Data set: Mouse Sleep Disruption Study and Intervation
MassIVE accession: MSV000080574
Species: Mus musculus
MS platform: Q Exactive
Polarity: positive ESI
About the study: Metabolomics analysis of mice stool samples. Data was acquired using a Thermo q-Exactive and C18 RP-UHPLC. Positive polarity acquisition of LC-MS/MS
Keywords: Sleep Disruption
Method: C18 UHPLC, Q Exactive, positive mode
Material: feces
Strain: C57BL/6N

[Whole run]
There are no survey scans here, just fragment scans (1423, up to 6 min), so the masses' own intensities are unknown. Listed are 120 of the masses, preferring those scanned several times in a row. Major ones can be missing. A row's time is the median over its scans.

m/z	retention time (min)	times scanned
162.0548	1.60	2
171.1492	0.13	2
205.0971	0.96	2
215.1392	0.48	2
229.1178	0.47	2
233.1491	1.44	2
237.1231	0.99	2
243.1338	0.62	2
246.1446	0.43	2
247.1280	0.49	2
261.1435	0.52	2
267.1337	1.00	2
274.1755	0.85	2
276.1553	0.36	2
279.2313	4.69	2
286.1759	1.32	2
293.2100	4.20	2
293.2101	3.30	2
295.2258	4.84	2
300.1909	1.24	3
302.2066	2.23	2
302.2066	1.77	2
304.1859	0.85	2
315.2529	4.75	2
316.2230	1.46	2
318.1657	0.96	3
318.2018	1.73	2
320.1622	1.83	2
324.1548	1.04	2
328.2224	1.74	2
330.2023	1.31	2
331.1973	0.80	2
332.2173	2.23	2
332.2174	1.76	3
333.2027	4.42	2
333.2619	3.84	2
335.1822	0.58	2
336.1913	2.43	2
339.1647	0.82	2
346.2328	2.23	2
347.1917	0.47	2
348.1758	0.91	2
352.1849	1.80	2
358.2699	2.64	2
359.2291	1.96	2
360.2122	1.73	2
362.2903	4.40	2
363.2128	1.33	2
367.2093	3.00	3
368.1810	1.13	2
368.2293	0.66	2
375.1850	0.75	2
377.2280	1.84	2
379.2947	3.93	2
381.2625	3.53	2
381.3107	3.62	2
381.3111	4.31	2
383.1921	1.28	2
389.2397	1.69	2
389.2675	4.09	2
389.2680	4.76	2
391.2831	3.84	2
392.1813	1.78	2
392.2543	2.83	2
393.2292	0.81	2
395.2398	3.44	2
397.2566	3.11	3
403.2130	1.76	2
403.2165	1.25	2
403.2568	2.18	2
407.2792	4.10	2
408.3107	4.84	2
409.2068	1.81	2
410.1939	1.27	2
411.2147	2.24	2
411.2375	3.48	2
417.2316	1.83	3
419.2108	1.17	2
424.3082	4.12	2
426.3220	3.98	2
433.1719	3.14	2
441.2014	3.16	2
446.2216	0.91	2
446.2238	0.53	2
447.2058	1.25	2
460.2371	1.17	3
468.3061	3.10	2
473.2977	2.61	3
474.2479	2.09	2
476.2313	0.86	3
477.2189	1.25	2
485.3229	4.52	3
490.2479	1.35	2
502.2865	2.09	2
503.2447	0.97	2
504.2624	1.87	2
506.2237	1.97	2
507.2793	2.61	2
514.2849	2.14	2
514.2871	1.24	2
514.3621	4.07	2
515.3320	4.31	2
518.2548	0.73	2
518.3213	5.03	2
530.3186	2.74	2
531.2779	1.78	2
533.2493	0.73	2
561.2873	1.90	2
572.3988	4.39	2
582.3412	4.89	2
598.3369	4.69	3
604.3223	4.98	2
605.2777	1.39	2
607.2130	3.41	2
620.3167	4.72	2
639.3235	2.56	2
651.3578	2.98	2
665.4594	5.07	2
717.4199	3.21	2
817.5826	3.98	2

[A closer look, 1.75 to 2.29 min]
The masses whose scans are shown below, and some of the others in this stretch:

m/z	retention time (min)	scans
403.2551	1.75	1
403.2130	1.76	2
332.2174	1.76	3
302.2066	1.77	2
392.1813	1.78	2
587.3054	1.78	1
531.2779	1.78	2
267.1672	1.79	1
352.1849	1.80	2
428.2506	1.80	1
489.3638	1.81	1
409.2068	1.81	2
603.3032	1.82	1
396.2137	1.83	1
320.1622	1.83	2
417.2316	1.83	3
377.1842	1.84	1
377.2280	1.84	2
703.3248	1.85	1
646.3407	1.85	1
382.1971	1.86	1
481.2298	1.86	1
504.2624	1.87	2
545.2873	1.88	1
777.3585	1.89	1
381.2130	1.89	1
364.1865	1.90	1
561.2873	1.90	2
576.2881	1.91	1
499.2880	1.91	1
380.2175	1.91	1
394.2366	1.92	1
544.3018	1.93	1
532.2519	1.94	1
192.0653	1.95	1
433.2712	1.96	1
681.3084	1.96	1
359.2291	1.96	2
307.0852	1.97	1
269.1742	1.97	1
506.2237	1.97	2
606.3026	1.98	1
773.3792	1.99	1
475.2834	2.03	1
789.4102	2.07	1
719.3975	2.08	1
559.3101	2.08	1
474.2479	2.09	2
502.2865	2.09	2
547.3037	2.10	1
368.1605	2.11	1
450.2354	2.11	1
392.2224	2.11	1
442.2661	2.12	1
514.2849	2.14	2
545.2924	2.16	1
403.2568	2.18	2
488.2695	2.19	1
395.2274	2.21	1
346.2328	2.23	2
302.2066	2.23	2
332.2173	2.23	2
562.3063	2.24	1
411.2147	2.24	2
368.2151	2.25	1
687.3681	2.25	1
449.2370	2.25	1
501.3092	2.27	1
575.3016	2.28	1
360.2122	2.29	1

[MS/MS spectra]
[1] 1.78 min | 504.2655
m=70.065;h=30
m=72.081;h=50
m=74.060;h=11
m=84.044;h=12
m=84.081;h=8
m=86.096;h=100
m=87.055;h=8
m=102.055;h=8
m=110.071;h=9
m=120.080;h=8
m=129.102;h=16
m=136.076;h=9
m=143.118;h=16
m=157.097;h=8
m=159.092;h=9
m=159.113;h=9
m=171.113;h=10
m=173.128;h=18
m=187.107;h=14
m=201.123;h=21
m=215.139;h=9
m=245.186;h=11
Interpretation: Best ion formula, uncertain: C21H38N5O9+. Another ion of the same compound would help confirm this. (p = 0.56).
Annotated peaks: 245.186 C12H25N2O3+ | 215.139 C10H19N2O3+ | 201.123 C9H17N2O3+ | 187.107 C8H15N2O3+ | 173.128 C8H17N2O2+ | 171.113 C8H15N2O2+ | 159.113 C7H15N2O2+ | 159.092 C10H11N2+ | 157.097 C7H13N2O2+ | 143.118 C7H15N2O+ | 136.076 C8H10NO+ | 110.071 C5H8N3+ | 102.055 C4H8NO2+ | 87.055 C3H7N2O+ | 86.096 C5H12N+ | 84.081 C5H10N+ | 84.044 C4H6NO+ | 74.060 C3H8NO+ | 72.081 C4H10N+ | 70.065 C4H8N+

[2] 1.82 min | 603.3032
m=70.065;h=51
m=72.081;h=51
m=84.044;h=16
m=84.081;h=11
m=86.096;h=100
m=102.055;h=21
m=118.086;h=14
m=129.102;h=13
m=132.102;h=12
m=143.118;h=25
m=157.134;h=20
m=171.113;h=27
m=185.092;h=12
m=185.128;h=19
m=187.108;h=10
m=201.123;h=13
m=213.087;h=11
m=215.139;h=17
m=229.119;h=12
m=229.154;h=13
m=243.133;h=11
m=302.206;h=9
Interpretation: Fragments with one fitting formula: 118.086 C5H12NO2+, 102.055 C4H8NO2+, 86.096 C5H12N+, 84.081 C5H10N+, 84.044 C4H6NO+, 72.081 C4H10N+, 70.065 C4H8N+. Commonly read as 86.096 (leucine or isoleucine immonium), 84.044 (glutamate or glutamine fragment), 70.065 (proline immonium), though other structures fit. Formula: undetermined. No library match.

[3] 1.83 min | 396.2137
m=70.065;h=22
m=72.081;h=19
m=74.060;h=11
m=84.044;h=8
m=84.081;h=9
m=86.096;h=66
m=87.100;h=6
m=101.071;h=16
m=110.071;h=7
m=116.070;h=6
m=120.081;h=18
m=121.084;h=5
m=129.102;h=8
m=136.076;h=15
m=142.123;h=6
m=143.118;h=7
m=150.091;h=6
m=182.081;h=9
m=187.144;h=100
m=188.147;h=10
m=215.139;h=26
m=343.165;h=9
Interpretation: Likely formula C19H29N3O6 ([M+H]+, ion C19H30N3O6+). (p = 0.98).
Candidates for C19H29N3O6 [M+H]+, with the chance of each: Thr-Leu-Tyr, CC(C)CC(NC(=O)C(N)C(C)O)C(=O)NC(Cc1ccc(O)cc1)C(=O)O (27%) | Thr-Ile-Tyr, CCC(C)C(NC(=O)C(N)C(C)O)C(=O)NC(Cc1ccc(O)cc1)C(=O)O (11%) | something else (62%)
Annotated peaks: 343.165 C19H23N2O4+ loss of 2 H2O + NH3 | 215.139 C10H19N2O3+ | 187.144 C9H19N2O2+ | 182.081 C9H12NO3+ | 150.091 C9H12NO+ | 143.118 C7H15N2O+ | 142.123 C8H16NO+ | 136.076 C8H10NO+ | 116.070 C5H10NO2+ | 110.071 C5H8N3+ | 101.071 C4H9N2O+ | 86.096 C5H12N+ | 84.081 C5H10N+ | 84.044 C4H6NO+ | 74.060 C3H8NO+ | 72.081 C4H10N+ | 70.065 C4H8N+

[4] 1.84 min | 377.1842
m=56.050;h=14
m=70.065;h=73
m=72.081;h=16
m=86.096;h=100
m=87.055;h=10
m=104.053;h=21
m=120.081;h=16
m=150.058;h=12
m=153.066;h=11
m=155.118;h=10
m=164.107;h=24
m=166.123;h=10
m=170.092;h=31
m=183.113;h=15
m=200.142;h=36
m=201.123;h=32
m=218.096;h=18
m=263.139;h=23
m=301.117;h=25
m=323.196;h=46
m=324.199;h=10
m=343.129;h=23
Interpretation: Likely formula C15H28N4O5S ([M+H]+, ion C15H29N4O5S+). This scan alone may not settle the call. (p = 0.85).
Annotated peaks: 263.139 C14H19N2O3+ | 218.096 C8H16N3O2S+ | 201.123 C9H17N2O3+ | 183.113 C9H15N2O2+ | 170.092 C7H12N3O2+ | 166.123 C10H16NO+ | 164.107 C10H14NO+ | 155.118 C8H15N2O+ | 153.066 C7H9N2O2+ | 150.058 C5H12NO2S+ | 104.053 C4H10NS+ | 87.055 C3H7N2O+ | 86.096 C5H12N+ | 72.081 C4H10N+ | 70.065 C4H8N+ | 56.050 C3H6N+

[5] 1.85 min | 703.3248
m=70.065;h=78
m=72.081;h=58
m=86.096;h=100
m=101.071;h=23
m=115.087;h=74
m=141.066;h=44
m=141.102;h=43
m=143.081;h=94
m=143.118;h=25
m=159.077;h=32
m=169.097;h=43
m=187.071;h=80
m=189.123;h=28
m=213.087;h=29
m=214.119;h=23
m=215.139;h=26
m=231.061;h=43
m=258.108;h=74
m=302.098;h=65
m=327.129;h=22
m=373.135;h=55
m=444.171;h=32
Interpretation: Fragments with one fitting formula: 141.066 C6H9N2O2+, 115.087 C5H11N2O+, 101.071 C4H9N2O+, 86.096 C5H12N+, 72.081 C4H10N+, 70.065 C4H8N+. Commonly read as 86.096 (leucine or isoleucine immonium), 70.065 (proline immonium), though other structures fit. Formula: undetermined. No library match.

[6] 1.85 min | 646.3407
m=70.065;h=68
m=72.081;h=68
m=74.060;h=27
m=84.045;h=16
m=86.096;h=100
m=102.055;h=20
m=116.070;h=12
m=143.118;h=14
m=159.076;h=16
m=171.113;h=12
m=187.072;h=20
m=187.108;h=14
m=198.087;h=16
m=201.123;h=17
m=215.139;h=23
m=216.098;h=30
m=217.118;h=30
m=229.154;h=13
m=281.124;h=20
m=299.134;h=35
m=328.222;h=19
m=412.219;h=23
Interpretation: Fragments with one fitting formula: 116.070 C5H10NO2+, 102.055 C4H8NO2+, 86.096 C5H12N+, 84.045 C4H6NO+, 74.060 C3H8NO+, 72.081 C4H10N+, 70.065 C4H8N+. Commonly read as 86.096 (leucine or isoleucine immonium), 84.045 (glutamate or glutamine fragment), 70.065 (proline immonium), though other structures fit. Formula: undetermined. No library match.

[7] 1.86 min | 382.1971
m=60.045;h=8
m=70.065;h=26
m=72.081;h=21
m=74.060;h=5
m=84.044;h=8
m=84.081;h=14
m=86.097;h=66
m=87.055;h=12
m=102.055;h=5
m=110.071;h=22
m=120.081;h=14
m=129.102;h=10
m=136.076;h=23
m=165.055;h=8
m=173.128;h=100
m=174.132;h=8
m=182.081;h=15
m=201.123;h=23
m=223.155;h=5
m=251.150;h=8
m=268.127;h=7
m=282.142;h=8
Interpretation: Likely formula C18H27N3O6 ([M+H]+, ion C18H28N3O6+). (p = 0.98).
Annotated peaks: 251.150 C11H23O6+ | 223.155 C10H23O5+ | 201.123 C9H17N2O3+ | 182.081 C9H12NO3+ | 173.128 C8H17N2O2+ | 165.055 C9H9O3+ | 136.076 C8H10NO+ | 110.071 C5H8N3+ | 102.055 C4H8NO2+ | 87.055 C3H7N2O+ | 86.097 C5H12N+ | 84.081 C5H10N+ | 84.044 C4H6NO+ | 74.060 C3H8NO+ | 72.081 C4H10N+ | 70.065 C4H8N+ | 60.045 C2H6NO+

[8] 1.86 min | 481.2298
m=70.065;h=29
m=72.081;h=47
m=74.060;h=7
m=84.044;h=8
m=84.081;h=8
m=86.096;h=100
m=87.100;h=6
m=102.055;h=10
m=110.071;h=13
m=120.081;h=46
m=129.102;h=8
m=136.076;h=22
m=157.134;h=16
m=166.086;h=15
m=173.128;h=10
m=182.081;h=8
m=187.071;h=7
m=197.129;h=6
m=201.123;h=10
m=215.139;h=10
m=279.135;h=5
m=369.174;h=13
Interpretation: Likely formula C22H32N4O8 ([M+H]+, ion C22H33N4O8+). (p = 0.84).
Annotated peaks: 369.174 C16H25N4O6+ | 279.135 C14H19N2O4+ | 215.139 C10H19N2O3+ | 201.123 C9H17N2O3+ | 197.129 C10H17N2O2+ | 187.071 C7H11N2O4+ | 182.081 C9H12NO3+ | 173.128 C8H17N2O2+ | 166.086 C9H12NO2+ | 157.134 C8H17N2O+ | 136.076 C8H10NO+ | 110.071 C5H8N3+ | 102.055 C4H8NO2+ | 86.096 C5H12N+ | 84.081 C5H10N+ | 84.044 C4H6NO+ | 74.060 C3H8NO+ | 72.081 C4H10N+ | 70.065 C4H8N+

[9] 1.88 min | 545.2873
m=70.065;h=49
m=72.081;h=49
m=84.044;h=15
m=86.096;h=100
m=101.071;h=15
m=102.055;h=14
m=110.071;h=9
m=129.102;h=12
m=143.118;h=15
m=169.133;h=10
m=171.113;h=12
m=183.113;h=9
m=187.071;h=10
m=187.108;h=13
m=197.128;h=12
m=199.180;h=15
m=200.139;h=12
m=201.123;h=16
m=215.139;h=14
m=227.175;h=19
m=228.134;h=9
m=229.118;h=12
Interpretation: Fragments with one fitting formula: 102.055 C4H8NO2+, 101.071 C4H9N2O+, 86.096 C5H12N+, 84.044 C4H6NO+, 72.081 C4H10N+, 70.065 C4H8N+. Commonly read as 86.096 (leucine or isoleucine immonium), 70.065 (proline immonium), though other structures fit. Formula: undetermined. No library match.

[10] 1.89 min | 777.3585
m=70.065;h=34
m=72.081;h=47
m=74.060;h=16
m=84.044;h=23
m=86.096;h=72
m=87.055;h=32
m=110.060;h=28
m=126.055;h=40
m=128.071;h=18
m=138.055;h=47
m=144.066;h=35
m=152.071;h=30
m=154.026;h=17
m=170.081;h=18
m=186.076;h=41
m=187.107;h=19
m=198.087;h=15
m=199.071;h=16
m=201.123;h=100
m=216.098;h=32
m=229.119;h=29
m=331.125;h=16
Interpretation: Fragments with one fitting formula: 144.066 C6H10NO3+, 87.055 C3H7N2O+, 86.096 C5H12N+, 84.044 C4H6NO+, 74.060 C3H8NO+, 72.081 C4H10N+, 70.065 C4H8N+. Commonly read as 86.096 (leucine or isoleucine immonium), 84.044 (glutamate or glutamine fragment), 70.065 (proline immonium), though other structures fit. Formula: undetermined. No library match.

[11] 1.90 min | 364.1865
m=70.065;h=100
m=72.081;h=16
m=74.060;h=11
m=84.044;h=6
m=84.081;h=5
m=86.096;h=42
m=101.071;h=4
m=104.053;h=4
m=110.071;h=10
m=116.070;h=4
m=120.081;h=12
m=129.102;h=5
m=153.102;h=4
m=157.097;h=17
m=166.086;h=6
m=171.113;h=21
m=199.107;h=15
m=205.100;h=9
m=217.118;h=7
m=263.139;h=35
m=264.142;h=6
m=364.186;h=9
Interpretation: [M+H]+ of C18H25N3O5; probably Thr-Pro-Phe, CC(O)C(N)C(=O)N1CCCC1C(=O)NC(Cc1ccccc1)C(=O)O or a near isomer. (p = 0.72).
Annotated peaks: 364.186 C18H26N3O5+ (precursor) | 263.139 C14H19N2O3+ | 217.118 C9H17N2O4+ | 205.100 C16H13+ | 199.107 C9H15N2O3+ | 171.113 C8H15N2O2+ | 166.086 C9H12NO2+ | 157.097 C7H13N2O2+ | 153.102 C8H13N2O+ | 110.071 C5H8N3+ | 86.096 C5H12N+ | 84.081 C5H10N+ | 84.044 C4H6NO+ | 74.060 C3H8NO+ | 72.081 C4H10N+ | 70.065 C4H8N+

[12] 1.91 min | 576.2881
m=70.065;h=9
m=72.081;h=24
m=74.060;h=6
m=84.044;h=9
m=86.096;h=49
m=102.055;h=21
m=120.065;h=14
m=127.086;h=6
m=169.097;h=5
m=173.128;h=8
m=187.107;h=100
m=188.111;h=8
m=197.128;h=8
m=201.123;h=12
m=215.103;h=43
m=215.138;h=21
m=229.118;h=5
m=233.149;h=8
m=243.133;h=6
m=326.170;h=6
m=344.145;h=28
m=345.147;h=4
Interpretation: Likely formula C24H41N5O11 ([M+H]+, ion C24H42N5O11+). (p = 0.86).
Candidates for C24H41N5O11 [M+H]+, with the chance of each: CC(C)CC(NC(=O)C(CCC(=O)O)NC(=O)C(NC(=O)C(N)CC(=O)O)C(C)C)C(=O)NC(C(=O)O)C(C)O (in silico) (11%) | something else (89%)
Annotated peaks: 344.145 C14H22N3O7+ | 326.170 C15H24N3O5+ | 243.133 C11H19N2O4+ | 233.149 C10H21N2O4+ | 229.118 C10H17N2O4+ | 215.138 C10H19N2O3+ | 215.103 C9H15N2O4+ | 201.123 C9H17N2O3+ | 197.128 C10H17N2O2+ | 187.107 C8H15N2O3+ | 173.128 C8H17N2O2+ | 169.097 C8H13N2O2+ | 127.086 C6H11N2O+ | 102.055 C4H8NO2+ | 86.096 C5H12N+ | 84.044 C4H6NO+ | 74.060 C3H8NO+ | 72.081 C4H10N+ | 70.065 C4H8N+

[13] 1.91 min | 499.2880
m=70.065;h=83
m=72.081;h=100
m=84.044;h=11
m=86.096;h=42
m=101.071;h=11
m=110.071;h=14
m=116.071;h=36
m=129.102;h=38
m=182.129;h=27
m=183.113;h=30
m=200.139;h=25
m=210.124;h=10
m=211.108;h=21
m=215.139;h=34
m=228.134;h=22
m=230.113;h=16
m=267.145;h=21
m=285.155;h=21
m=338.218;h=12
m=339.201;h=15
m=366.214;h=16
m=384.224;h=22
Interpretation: Likely formula C22H38N6O7 ([M+H]+, ion C22H39N6O7+). (p = 0.83). Likely class: Polypeptides.
Candidates for C22H38N6O7 [M+H]+, with the chance of each: CC(C)C(NC(=O)C(N)CCC(N)=O)C(=O)NCC(=O)NC(C(=O)N1CCCC1C(=O)O)C(C)C (in silico) (12%) | something else (88%)
Annotated peaks: 384.224 C17H30N5O5+ | 366.214 C17H28N5O4+ | 339.201 C16H27N4O4+ | 285.155 C12H21N4O4+ | 230.113 C9H16N3O4+ | 228.134 C10H18N3O3+ | 215.139 C10H19N2O3+ | 211.108 C10H15N2O3+ | 210.124 C10H16N3O2+ | 200.139 C9H18N3O2+ | 183.113 C9H15N2O2+ | 182.129 C9H16N3O+ | 116.071 C5H10NO2+ | 110.071 C5H8N3+ | 101.071 C4H9N2O+ | 86.096 C5H12N+ | 84.044 C4H6NO+ | 72.081 C4H10N+ | 70.065 C4H8N+

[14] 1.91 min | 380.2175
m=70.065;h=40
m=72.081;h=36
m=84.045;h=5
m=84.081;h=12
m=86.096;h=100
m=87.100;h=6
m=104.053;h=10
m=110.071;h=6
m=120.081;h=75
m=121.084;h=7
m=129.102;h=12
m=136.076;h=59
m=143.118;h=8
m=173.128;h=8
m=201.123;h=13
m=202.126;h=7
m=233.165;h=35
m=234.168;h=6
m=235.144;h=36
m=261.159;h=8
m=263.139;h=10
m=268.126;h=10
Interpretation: Likely formula C19H29N3O5 ([M+H]+, ion C19H30N3O5+). (p = 0.94).
Candidates for C19H29N3O5 [M+H]+, with the chance of each: Ile-Phe-Thr, CCC(C)C(N)C(=O)NC(Cc1ccccc1)C(=O)NC(C(=O)O)C(C)O (22%) | Leu-Phe-Thr, CC(C)CC(N)C(=O)NC(Cc1ccccc1)C(=O)NC(C(=O)O)C(C)O (19%) | something else (59%)
Annotated peaks: 263.139 C14H19N2O3+ | 261.159 C15H21N2O2+ | 235.144 C13H19N2O2+ | 233.165 C14H21N2O+ | 201.123 C9H17N2O3+ | 173.128 C8H17N2O2+ | 143.118 C7H15N2O+ | 136.076 C8H10NO+ | 110.071 C5H8N3+ | 86.096 C5H12N+ | 84.081 C5H10N+ | 84.045 C4H6NO+ | 72.081 C4H10N+ | 70.065 C4H8N+

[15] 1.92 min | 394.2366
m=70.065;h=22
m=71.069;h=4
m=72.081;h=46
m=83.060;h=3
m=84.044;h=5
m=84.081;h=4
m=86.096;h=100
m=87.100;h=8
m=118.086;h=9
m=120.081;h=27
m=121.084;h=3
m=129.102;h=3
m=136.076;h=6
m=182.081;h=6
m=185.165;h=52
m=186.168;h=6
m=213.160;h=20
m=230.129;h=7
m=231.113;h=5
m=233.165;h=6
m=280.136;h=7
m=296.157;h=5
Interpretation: Likely formula C20H31N3O5 ([M+H]+, ion C20H32N3O5+). (p = 0.97).
Candidates for C20H31N3O5 [M+H]+, with the chance of each: Ile-Val-Tyr, CCC(C)C(N)C(=O)NC(C(=O)NC(Cc1ccc(O)cc1)C(=O)O)C(C)C (6%) | Val-Ile-Tyr, CCC(C)C(NC(=O)C(N)C(C)C)C(=O)NC(Cc1ccc(O)cc1)C(=O)O (5%) | something else (89%)
Annotated peaks: 233.165 C14H21N2O+ | 231.113 C13H15N2O2+ | 230.129 C13H16N3O+ | 213.160 C11H21N2O2+ | 185.165 C10H21N2O+ | 182.081 C9H12NO3+ | 136.076 C8H10NO+ | 118.086 C5H12NO2+ | 86.096 C5H12N+ | 84.044 C4H6NO+ | 72.081 C4H10N+ | 70.065 C4H8N+

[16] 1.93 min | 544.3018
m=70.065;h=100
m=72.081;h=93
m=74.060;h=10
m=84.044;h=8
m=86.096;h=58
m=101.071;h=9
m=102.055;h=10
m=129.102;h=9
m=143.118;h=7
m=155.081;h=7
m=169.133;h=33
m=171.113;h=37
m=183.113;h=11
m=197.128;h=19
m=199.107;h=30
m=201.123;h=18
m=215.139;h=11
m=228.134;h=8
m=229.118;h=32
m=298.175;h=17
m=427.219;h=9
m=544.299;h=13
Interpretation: Fragments with one fitting formula: 102.055 C4H8NO2+, 101.071 C4H9N2O+, 86.096 C5H12N+, 84.044 C4H6NO+, 74.060 C3H8NO+, 72.081 C4H10N+, 70.065 C4H8N+. Commonly read as 86.096 (leucine or isoleucine immonium), 70.065 (proline immonium), though other structures fit. Formula: undetermined. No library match.

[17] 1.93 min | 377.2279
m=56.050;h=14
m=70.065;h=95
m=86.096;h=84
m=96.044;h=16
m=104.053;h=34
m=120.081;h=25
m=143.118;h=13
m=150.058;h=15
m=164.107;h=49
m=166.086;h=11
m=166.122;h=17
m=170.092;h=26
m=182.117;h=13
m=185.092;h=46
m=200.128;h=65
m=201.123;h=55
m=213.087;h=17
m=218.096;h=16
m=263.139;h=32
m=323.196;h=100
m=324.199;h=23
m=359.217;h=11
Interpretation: Likely formula C17H32N2O7 ([M+H]+, ion C17H33N2O7+). (p = 0.83).
Annotated peaks: 359.217 C17H31N2O6+ loss of H2O | 323.196 C17H27N2O4+ loss of 3 H2O | 263.139 C14H19N2O3+ | 201.123 C9H17N2O3+ | 200.128 C10H18NO3+ | 185.092 C8H13N2O3+ | 182.117 C10H16NO2+ | 166.122 C10H16NO+ | 166.086 C9H12NO2+ | 164.107 C10H14NO+ | 143.118 C7H15N2O+ | 96.044 C5H6NO+ | 86.096 C5H12N+ | 70.065 C4H8N+ | 56.050 C3H6N+

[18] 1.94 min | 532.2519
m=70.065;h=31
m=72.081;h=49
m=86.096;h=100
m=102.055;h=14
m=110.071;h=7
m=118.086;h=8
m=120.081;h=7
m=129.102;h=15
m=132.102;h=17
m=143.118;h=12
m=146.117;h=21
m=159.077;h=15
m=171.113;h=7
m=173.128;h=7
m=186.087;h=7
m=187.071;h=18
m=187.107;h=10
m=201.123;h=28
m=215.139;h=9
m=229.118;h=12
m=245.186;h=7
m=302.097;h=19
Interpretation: Fragments with one fitting formula: 118.086 C5H12NO2+, 102.055 C4H8NO2+, 86.096 C5H12N+, 72.081 C4H10N+, 70.065 C4H8N+. Commonly read as 86.096 (leucine or isoleucine immonium), 70.065 (proline immonium), though other structures fit. Formula: undetermined. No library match.

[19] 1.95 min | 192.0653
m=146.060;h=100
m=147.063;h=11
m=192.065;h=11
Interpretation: Tentatively 5-hydroxyindole-3-acetic acid, O=C(O)Cc1c[nH]c2ccc(O)cc12 (C10H9NO3, [M+H]+). (p = 0.52).
Candidates for C10H9NO3 [M+H]+, with the chance of each: 5-hydroxyindole-3-acetic acid, O=C(O)Cc1c[nH]c2ccc(O)cc12 (52%) | (2-oxo-2,3-dihydro-1H-indol-3-yl)acetic acid, O=C(O)CC1C(O)=Nc2ccccc21 (4%) | something else (44%)
Annotated peaks: 192.065 C10H10NO3+ (precursor) | 146.060 C9H8NO+ loss of CH2O2

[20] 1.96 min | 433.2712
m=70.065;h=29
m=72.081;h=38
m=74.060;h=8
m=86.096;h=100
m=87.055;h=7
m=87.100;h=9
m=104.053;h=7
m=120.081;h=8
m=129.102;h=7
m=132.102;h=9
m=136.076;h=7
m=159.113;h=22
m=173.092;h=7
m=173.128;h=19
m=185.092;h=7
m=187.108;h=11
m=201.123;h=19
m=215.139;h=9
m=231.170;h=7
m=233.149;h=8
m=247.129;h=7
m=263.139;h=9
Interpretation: Fragments with one fitting formula: 87.055 C3H7N2O+, 86.096 C5H12N+, 74.060 C3H8NO+, 72.081 C4H10N+, 70.065 C4H8N+. Commonly read as 86.096 (leucine or isoleucine immonium), 70.065 (proline immonium), though other structures fit. Formula: undetermined. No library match.

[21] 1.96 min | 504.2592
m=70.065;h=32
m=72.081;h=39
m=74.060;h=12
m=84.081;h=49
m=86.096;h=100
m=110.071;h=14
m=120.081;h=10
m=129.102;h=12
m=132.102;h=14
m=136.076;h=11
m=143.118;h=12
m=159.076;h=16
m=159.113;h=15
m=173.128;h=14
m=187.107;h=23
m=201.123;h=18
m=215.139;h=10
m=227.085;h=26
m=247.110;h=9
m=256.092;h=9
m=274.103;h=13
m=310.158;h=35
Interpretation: Fragments with one fitting formula: 86.096 C5H12N+, 84.081 C5H10N+, 74.060 C3H8NO+, 72.081 C4H10N+, 70.065 C4H8N+. Commonly read as 86.096 (leucine or isoleucine immonium), 84.081 (lysine or pipecolate immonium), 70.065 (proline immonium), though other structures fit. Formula: undetermined. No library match.

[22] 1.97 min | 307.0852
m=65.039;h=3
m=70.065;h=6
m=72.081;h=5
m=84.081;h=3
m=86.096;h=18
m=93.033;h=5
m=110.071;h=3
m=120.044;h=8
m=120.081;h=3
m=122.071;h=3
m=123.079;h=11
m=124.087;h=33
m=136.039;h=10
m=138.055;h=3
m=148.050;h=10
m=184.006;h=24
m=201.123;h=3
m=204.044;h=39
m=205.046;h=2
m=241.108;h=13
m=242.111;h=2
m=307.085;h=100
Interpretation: Tentatively Cc1cc(C)nc(NS(=O)(=O)c2ccc(NC=O)cc2)n1 or a related isomer (C13H14N4O3S, [M+H]+). (p = 0.52).
Candidates for C13H14N4O3S [M+H]+, with the chance of each: Cc1cc(C)nc(NS(=O)(=O)c2ccc(NC=O)cc2)n1 (41%) | formylsulfamethin, Cc1cc(NS(=O)(=O)c2ccc(NC=O)cc2)nc(C)n1 (8%) | C=Nc1ccc(S(=O)(=O)Nc2nc(C)cc(C)n2)cc1O (in silico) (3%) | something else (48%)
Annotated peaks: 307.085 C13H15N4O3S+ (precursor) | 241.108 C13H13N4O+ loss of H2O2S | 204.044 C6H10N3O3S+ | 184.006 C7H6NO3S+ | 148.050 C7H6N3O+ | 138.055 C7H8NO2+ | 136.039 C7H6NO2+ | 124.087 C6H10N3+ | 123.079 C6H9N3+• | 122.071 C6H8N3+ | 120.044 C7H6NO+ | 110.071 C5H8N3+ | 93.033 C6H5O+ | 84.081 C5H10N+ | 72.081 C4H10N+ | 70.065 C4H8N+ | 65.039 C5H5+

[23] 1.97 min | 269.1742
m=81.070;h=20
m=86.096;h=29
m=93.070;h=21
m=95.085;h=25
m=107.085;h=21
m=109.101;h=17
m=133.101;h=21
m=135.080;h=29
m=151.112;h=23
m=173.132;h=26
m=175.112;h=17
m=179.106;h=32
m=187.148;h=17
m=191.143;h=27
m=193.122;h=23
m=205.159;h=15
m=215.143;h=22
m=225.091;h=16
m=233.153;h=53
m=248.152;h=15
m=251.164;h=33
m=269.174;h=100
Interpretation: Neutral losses: H2O to 251.164, 2 H2O to 233.153, 3 H2O to 215.143, CH2O2 + H2O to 205.159. Fragments with one fitting formula: 133.101 C10H13+, 109.101 C8H13+, 107.085 C8H11+, 95.085 C7H11+, 93.070 C7H9+, 86.096 C5H12N+, 81.070 C6H9+. Commonly read as 86.096 (leucine or isoleucine immonium), though other structures fit. Formula: undetermined. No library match.

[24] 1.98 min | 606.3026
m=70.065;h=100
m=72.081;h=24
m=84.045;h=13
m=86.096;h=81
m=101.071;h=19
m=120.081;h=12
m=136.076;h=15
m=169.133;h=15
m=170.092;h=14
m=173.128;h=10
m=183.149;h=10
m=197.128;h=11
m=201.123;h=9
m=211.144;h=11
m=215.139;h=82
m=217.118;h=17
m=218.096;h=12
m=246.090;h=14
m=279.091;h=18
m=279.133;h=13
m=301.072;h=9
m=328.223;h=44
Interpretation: Fragments with one fitting formula: 101.071 C4H9N2O+, 86.096 C5H12N+, 84.045 C4H6NO+, 72.081 C4H10N+, 70.065 C4H8N+. Commonly read as 86.096 (leucine or isoleucine immonium), 70.065 (proline immonium), though other structures fit. Formula: undetermined. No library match.

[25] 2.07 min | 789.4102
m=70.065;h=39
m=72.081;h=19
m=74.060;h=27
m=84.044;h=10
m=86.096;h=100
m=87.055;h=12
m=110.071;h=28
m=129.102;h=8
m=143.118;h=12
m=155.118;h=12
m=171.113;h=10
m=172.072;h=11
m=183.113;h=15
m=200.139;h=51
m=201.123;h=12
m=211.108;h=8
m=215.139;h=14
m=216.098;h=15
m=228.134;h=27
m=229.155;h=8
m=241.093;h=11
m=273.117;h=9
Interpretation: Fragments with one fitting formula: 87.055 C3H7N2O+, 86.096 C5H12N+, 84.044 C4H6NO+, 74.060 C3H8NO+, 72.081 C4H10N+, 70.065 C4H8N+. Commonly read as 86.096 (leucine or isoleucine immonium), 70.065 (proline immonium), though other structures fit. Formula: undetermined. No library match.

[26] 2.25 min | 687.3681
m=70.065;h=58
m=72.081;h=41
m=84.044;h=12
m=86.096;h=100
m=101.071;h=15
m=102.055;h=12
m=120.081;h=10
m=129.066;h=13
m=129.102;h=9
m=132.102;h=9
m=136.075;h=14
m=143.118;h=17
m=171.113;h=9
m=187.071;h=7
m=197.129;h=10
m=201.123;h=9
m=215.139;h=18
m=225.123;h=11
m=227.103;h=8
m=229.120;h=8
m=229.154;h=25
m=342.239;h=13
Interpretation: Fragments with one fitting formula: 129.066 C5H9N2O2+, 102.055 C4H8NO2+, 101.071 C4H9N2O+, 86.096 C5H12N+, 84.044 C4H6NO+, 72.081 C4H10N+, 70.065 C4H8N+. Commonly read as 86.096 (leucine or isoleucine immonium), 70.065 (proline immonium), though other structures fit. Formula: undetermined. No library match.

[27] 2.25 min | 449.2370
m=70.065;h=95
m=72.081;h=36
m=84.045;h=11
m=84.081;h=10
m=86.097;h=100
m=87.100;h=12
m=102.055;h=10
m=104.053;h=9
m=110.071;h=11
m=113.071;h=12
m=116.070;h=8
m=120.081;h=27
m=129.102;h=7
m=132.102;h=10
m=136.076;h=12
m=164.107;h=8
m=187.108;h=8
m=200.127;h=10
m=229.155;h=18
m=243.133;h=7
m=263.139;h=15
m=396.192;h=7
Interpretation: Best ion formula, uncertain: C22H33N4O6+. (p = 0.56).
Annotated peaks: 396.192 C22H26N3O4+ loss of 2 H2O + NH3 | 263.139 C14H19N2O3+ | 243.133 C11H19N2O4+ | 229.155 C11H21N2O3+ | 187.108 C8H15N2O3+ | 164.107 C10H14NO+ | 136.076 C8H10NO+ | 132.102 C6H14NO2+ | 116.070 C5H10NO2+ | 113.071 C5H9N2O+ | 110.071 C5H8N3+ | 102.055 C4H8NO2+ | 86.097 C5H12N+ | 84.081 C5H10N+ | 84.045 C4H6NO+ | 72.081 C4H10N+ | 70.065 C4H8N+

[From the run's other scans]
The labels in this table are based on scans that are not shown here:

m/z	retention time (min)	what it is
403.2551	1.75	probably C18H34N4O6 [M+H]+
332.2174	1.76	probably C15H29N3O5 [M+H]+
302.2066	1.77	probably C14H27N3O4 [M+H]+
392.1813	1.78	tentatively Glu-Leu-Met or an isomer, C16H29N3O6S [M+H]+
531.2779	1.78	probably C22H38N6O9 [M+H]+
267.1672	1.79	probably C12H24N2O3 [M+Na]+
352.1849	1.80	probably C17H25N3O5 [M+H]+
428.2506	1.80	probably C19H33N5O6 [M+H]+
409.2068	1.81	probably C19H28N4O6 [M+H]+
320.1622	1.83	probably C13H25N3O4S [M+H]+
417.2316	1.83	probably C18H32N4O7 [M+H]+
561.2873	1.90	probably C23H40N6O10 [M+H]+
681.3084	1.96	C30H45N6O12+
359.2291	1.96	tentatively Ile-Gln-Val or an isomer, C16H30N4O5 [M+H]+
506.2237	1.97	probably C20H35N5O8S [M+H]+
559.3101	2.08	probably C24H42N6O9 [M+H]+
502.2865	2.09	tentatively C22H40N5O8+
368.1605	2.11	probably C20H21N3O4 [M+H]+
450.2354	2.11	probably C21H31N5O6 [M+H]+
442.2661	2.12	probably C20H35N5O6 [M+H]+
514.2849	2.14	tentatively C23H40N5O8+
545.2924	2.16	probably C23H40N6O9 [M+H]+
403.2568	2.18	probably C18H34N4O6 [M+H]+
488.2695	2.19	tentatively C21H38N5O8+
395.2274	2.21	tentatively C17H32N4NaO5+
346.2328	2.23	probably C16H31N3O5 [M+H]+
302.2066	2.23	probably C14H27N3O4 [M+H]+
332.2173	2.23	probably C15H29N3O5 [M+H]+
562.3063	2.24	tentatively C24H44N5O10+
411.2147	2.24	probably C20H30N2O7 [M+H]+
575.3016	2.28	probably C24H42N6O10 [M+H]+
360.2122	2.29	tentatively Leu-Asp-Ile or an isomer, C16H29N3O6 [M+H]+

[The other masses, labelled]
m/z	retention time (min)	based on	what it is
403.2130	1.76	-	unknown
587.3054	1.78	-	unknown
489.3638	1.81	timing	probably [2M+H]+ of the molecule that gives 267.1672 (C12H24N2O3)
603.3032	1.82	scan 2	unknown
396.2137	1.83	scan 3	probably C19H29N3O6 [M+H]+
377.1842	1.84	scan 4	probably C15H28N4O5S [M+H]+
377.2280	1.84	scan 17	probably C17H32N2O7 [M+H]+
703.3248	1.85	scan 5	unknown
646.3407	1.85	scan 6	unknown
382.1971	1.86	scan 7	probably C18H27N3O6 [M+H]+
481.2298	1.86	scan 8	probably C22H32N4O8 [M+H]+
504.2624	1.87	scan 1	tentatively C21H38N5O9+
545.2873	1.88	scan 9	unknown
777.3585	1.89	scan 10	unknown
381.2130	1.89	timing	probably [M+NH4]+ of the molecule that gives 364.1865 (likely Thr-Pro-Phe or an isomer)
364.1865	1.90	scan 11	likely Thr-Pro-Phe or an isomer, C18H25N3O5 [M+H]+
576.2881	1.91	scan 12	probably C24H41N5O11 [M+H]+
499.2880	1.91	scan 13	probably C22H38N6O7 [M+H]+
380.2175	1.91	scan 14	probably C19H29N3O5 [M+H]+
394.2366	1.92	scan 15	probably C20H31N3O5 [M+H]+
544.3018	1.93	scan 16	unknown
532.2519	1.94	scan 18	unknown
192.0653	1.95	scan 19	tentatively 5-hydroxyindole-3-acetic acid, C10H9NO3 [M+H]+
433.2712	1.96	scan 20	unknown
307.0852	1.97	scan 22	tentatively Cc1cc(C)nc(NS(=O)(=O)c2ccc(NC=O)cc2)n1 or an isomer, C13H14N4O3S [M+H]+
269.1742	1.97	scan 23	unknown
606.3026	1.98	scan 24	unknown
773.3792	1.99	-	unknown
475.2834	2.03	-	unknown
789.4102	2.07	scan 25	unknown
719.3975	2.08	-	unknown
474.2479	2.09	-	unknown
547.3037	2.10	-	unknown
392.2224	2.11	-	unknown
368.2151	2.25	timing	probably [M+Na]+ of the molecule that gives 346.2328 (C16H31N3O5)
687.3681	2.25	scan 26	unknown
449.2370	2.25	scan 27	tentatively C22H33N4O6+
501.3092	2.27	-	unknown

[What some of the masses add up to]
- At 1.79 min, 2 masses probably come from one molecule, C12H24N2O3: 267.1672 [M+Na]+ and 489.3638 [2M+H]+.
- At 1.90 min, 2 masses probably come from one molecule, likely Thr-Pro-Phe or an isomer (C18H25N3O5): 364.1865 [M+H]+ and 381.2130 [M+NH4]+.
- At 2.23 min, 2 masses probably come from one molecule, C16H31N3O5: 346.2328 [M+H]+ and 368.2151 [M+Na]+.